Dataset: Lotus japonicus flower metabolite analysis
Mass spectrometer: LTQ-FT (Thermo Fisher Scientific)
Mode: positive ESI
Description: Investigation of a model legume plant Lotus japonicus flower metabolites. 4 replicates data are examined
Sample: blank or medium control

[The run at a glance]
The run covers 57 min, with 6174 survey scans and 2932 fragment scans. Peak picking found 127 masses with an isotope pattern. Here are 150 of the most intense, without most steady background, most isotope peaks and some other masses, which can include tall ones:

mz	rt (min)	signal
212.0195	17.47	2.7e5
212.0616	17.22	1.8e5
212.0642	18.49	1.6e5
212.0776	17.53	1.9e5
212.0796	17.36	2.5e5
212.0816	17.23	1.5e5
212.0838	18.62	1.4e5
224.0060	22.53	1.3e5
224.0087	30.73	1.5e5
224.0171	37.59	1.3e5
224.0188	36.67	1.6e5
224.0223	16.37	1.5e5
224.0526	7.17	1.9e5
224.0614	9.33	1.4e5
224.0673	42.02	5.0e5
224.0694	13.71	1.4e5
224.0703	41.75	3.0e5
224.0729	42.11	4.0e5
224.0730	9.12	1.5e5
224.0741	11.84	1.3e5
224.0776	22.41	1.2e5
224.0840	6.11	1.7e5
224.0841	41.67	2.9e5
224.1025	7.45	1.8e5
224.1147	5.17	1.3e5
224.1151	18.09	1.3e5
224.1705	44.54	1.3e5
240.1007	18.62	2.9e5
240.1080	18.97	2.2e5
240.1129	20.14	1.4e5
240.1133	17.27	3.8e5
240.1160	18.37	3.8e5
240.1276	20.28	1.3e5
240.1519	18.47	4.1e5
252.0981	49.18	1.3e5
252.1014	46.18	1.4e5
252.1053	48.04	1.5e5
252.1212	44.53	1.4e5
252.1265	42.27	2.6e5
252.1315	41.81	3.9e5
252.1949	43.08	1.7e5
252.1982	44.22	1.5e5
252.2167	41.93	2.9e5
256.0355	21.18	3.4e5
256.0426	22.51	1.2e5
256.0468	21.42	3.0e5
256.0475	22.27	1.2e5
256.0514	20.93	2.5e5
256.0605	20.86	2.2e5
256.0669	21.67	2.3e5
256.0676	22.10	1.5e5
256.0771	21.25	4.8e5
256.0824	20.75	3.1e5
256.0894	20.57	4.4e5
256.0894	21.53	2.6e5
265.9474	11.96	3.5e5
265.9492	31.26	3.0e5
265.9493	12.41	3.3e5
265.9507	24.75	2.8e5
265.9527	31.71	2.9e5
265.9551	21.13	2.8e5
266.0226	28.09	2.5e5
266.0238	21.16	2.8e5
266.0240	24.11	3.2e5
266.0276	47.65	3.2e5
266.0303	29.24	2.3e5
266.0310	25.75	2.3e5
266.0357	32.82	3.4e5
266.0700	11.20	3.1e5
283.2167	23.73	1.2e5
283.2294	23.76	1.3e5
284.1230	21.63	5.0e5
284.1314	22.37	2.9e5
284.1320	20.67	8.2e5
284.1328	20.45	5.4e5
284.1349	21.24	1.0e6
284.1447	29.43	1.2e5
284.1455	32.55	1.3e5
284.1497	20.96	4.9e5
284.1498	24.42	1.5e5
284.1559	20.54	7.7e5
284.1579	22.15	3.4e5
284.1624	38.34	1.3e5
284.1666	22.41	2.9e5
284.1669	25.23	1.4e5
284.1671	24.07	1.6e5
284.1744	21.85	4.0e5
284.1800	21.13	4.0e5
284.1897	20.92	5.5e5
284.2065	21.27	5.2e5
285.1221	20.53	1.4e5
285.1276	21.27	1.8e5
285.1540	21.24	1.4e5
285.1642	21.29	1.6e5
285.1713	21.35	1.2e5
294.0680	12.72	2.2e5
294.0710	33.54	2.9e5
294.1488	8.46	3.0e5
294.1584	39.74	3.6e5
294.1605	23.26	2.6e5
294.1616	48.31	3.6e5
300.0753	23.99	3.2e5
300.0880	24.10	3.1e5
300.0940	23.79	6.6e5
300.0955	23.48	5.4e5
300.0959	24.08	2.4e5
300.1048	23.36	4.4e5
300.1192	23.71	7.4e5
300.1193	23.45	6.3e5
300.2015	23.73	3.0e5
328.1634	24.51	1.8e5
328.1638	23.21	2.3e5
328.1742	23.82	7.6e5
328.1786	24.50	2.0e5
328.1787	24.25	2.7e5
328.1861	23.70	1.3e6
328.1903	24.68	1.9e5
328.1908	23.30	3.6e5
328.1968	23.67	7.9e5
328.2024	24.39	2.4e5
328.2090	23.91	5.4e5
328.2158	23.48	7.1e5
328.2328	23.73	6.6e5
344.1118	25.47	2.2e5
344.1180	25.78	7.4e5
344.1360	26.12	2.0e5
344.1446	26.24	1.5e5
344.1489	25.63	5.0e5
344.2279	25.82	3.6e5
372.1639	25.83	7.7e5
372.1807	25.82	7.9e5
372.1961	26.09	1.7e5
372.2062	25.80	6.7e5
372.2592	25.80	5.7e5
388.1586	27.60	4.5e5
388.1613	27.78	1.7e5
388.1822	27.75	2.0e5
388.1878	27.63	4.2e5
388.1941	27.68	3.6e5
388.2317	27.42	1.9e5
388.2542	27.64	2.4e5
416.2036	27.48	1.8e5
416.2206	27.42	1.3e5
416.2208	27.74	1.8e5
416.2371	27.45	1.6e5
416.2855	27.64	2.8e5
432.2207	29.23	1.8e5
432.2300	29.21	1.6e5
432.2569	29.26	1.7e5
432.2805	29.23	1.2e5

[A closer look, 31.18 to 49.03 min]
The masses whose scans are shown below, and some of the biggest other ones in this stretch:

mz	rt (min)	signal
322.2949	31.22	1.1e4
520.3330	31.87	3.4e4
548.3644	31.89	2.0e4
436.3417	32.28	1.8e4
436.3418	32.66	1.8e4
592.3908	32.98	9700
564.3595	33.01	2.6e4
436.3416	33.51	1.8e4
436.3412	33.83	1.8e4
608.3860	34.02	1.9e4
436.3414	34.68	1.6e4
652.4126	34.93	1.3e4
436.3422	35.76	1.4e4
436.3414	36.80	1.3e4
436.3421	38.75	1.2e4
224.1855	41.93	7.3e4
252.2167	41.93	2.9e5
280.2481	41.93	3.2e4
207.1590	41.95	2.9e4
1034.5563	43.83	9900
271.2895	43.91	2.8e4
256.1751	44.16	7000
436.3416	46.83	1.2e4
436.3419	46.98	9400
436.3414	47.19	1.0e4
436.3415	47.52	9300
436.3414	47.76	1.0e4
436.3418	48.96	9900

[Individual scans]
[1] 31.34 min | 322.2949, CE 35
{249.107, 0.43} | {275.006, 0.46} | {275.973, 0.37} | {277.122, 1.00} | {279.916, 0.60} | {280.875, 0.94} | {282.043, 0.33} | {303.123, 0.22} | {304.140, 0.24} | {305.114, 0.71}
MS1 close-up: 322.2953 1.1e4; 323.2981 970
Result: Best ion formula, uncertain: C17H40NO4+. The call may need more than this one scan. Much of the strong signal is not assigned to this ion.

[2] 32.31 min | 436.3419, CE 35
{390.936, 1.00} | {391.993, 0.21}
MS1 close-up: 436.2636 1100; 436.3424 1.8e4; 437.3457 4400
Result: Best ion formula, uncertain: C26H46NO4+. Much of the strong signal is not assigned to this ion.

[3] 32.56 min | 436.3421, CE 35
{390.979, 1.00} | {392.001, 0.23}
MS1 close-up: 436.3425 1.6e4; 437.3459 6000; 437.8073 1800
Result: Best ion formula, uncertain: C26H46NO4+. Much of the strong signal is not assigned to this ion.

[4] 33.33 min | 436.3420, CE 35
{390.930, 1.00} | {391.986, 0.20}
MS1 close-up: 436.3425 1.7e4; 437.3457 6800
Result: Best ion formula, uncertain: C26H46NO4+. Much of the strong signal is not assigned to this ion.

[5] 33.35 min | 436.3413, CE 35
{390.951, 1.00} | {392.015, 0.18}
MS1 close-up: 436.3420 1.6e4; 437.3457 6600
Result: Best ion formula, uncertain: C26H46NO4+. Much of the strong signal is not assigned to this ion.

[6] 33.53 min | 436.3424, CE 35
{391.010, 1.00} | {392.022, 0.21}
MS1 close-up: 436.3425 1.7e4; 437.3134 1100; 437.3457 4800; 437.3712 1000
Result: Best ion formula, uncertain: C26H46NO4+. Much of the strong signal is not assigned to this ion.

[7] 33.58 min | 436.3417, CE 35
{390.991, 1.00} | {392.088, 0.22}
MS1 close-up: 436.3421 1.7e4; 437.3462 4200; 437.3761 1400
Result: Best ion formula, uncertain: C26H46NO4+. Much of the strong signal is not assigned to this ion.

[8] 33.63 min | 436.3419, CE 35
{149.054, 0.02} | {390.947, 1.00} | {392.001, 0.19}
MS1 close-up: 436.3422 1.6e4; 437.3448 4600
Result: Best ion formula, uncertain: C26H46NO4+. Much of the strong signal is not assigned to this ion.

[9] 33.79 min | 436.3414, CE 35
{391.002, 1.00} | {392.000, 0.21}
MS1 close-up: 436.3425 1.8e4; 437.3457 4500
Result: Best ion formula, uncertain: C26H46NO4+. Much of the strong signal is not assigned to this ion.

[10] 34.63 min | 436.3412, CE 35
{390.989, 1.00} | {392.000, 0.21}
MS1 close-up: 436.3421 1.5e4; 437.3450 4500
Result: Best ion formula, uncertain: C26H46NO4+. Much of the strong signal is not assigned to this ion.

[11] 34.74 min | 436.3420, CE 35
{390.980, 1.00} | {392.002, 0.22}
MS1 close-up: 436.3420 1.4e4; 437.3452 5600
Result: Best ion formula, uncertain: C26H46NO4+. Much of the strong signal is not assigned to this ion.

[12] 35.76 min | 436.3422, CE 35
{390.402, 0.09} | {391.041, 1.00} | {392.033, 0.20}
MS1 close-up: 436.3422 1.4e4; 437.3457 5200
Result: Best ion formula, uncertain: C26H46NO4+. Much of the strong signal is not assigned to this ion.

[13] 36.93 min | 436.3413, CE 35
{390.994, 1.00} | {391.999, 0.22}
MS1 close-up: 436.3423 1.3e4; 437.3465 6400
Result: Best ion formula, uncertain: C26H46NO4+. Much of the strong signal is not assigned to this ion.

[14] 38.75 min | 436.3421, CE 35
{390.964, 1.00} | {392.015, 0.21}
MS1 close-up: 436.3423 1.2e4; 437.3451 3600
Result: Best ion formula, uncertain: C26H46NO4+. Much of the strong signal is not assigned to this ion.

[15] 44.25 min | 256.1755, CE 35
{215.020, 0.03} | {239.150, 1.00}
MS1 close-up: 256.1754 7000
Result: Best ion formula, uncertain: C11H22N5O2+.
Peak assignments:
239.150 C11H19N4O2+

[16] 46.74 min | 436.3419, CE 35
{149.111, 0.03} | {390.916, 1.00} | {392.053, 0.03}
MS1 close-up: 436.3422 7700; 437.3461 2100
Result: Best ion formula, uncertain: C26H46NO4+. Much of the strong signal is not assigned to this ion.

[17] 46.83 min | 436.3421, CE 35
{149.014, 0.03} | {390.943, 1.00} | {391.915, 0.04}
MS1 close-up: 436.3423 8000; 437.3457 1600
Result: Best ion formula, uncertain: C26H46NO4+. Much of the strong signal is not assigned to this ion.

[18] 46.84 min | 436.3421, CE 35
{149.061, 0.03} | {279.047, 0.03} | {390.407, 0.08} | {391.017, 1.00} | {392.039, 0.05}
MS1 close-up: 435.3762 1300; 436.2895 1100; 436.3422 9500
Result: Best ion formula, uncertain: C26H46NO4+. Much of the strong signal is not assigned to this ion.

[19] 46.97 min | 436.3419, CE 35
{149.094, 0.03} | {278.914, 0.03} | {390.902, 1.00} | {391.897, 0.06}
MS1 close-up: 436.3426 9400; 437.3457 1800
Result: Best ion formula, uncertain: C26H46NO4+. Much of the strong signal is not assigned to this ion.

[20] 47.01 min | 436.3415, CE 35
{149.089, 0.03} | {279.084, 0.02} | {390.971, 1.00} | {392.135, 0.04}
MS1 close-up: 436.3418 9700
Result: Best ion formula, uncertain: C26H46NO4+. Much of the strong signal is not assigned to this ion.

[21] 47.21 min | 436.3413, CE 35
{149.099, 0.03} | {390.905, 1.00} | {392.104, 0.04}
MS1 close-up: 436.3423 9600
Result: Best ion formula, uncertain: C26H46NO4+. Much of the strong signal is not assigned to this ion.

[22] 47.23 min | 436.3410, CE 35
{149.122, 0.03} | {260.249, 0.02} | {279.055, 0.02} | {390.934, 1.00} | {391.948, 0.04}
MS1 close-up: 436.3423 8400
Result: Best ion formula, uncertain: C26H46NO4+. Much of the strong signal is not assigned to this ion.

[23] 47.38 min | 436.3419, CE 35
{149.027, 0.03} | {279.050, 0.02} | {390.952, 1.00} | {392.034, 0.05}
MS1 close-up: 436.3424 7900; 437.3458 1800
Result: Best ion formula, uncertain: C26H46NO4+. Much of the strong signal is not assigned to this ion.

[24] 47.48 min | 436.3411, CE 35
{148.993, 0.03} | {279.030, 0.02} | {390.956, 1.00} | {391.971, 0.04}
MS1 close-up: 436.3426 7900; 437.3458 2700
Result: Best ion formula, uncertain: C26H46NO4+. Much of the strong signal is not assigned to this ion.

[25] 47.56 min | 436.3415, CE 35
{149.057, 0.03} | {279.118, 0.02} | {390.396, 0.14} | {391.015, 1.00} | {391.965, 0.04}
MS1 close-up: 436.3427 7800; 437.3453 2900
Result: Best ion formula, uncertain: C26H46NO4+. Much of the strong signal is not assigned to this ion.

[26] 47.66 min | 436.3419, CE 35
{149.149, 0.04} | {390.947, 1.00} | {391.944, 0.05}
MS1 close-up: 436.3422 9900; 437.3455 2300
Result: Best ion formula, uncertain: C26H46NO4+. Much of the strong signal is not assigned to this ion.

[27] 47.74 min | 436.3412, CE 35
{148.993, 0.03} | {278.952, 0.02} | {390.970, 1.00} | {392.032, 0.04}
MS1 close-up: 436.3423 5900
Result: Best ion formula, uncertain: C26H46NO4+. Much of the strong signal is not assigned to this ion.

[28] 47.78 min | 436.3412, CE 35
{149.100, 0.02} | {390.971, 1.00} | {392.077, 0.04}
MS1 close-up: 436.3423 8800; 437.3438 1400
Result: Best ion formula, uncertain: C26H46NO4+. Much of the strong signal is not assigned to this ion.

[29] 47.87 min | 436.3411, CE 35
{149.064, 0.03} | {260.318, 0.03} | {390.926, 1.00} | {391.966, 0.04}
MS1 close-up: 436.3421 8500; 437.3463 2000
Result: Best ion formula, uncertain: C26H46NO4+. Much of the strong signal is not assigned to this ion.

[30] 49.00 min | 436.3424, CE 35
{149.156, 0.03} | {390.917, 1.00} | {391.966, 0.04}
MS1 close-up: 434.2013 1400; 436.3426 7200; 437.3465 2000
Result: Best ion formula, uncertain: C26H46NO4+. Much of the strong signal is not assigned to this ion.

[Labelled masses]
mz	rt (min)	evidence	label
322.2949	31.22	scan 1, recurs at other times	tentatively C17H40NO4+ (the spectrum may be mixed) (perhaps background, or a peak's tail)
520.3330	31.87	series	probably a PEG-type polymer or detergent, in a series 44.026 Da apart in neutral mass
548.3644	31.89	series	probably a PEG-type polymer or detergent, in a series 44.026 Da apart in neutral mass
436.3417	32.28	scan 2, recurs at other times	tentatively C26H46NO4+ (the spectrum may be mixed) (perhaps background, or a peak's tail)
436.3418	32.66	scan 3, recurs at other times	tentatively C26H46NO4+ (the spectrum may be mixed) (perhaps background, or a peak's tail)
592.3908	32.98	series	probably a PEG-type polymer or detergent, in a series 44.026 Da apart in neutral mass
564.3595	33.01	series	probably a PEG-type polymer or detergent, in a series 44.026 Da apart in neutral mass
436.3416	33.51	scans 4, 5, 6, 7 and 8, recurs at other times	tentatively C26H46NO4+ (the spectrum may be mixed) (perhaps background, or a peak's tail)
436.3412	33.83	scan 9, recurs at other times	tentatively C26H46NO4+ (the spectrum may be mixed) (perhaps background, or a peak's tail)
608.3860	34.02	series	probably a PEG-type polymer or detergent, in a series 44.026 Da apart in neutral mass
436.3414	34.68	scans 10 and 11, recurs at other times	tentatively C26H46NO4+ (the spectrum may be mixed) (perhaps background, or a peak's tail)
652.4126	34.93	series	probably a PEG-type polymer or detergent, in a series 44.026 Da apart in neutral mass
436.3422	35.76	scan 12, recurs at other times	tentatively C26H46NO4+ (the spectrum may be mixed) (perhaps background, or a peak's tail)
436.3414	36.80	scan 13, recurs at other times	tentatively C26H46NO4+ (the spectrum may be mixed) (perhaps background, or a peak's tail)
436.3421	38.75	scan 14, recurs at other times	tentatively C26H46NO4+ (the spectrum may be mixed) (perhaps background, or a peak's tail)
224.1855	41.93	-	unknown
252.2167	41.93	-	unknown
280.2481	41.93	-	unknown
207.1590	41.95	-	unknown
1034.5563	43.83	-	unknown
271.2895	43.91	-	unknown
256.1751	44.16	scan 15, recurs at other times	tentatively C11H22N5O2+ (perhaps background, or a peak's tail)
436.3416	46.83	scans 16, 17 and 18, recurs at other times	tentatively C26H46NO4+ (the spectrum may be mixed) (perhaps background, or a peak's tail)
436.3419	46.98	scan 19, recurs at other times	tentatively C26H46NO4+ (the spectrum may be mixed) (perhaps background, or a peak's tail)
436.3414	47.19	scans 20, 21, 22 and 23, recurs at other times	tentatively C26H46NO4+ (the spectrum may be mixed) (perhaps background, or a peak's tail)
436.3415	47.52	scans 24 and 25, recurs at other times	tentatively C26H46NO4+ (the spectrum may be mixed) (perhaps background, or a peak's tail)
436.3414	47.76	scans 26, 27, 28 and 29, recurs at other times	tentatively C26H46NO4+ (the spectrum may be mixed) (perhaps background, or a peak's tail)
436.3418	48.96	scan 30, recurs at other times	tentatively C26H46NO4+ (the spectrum may be mixed) (perhaps background, or a peak's tail)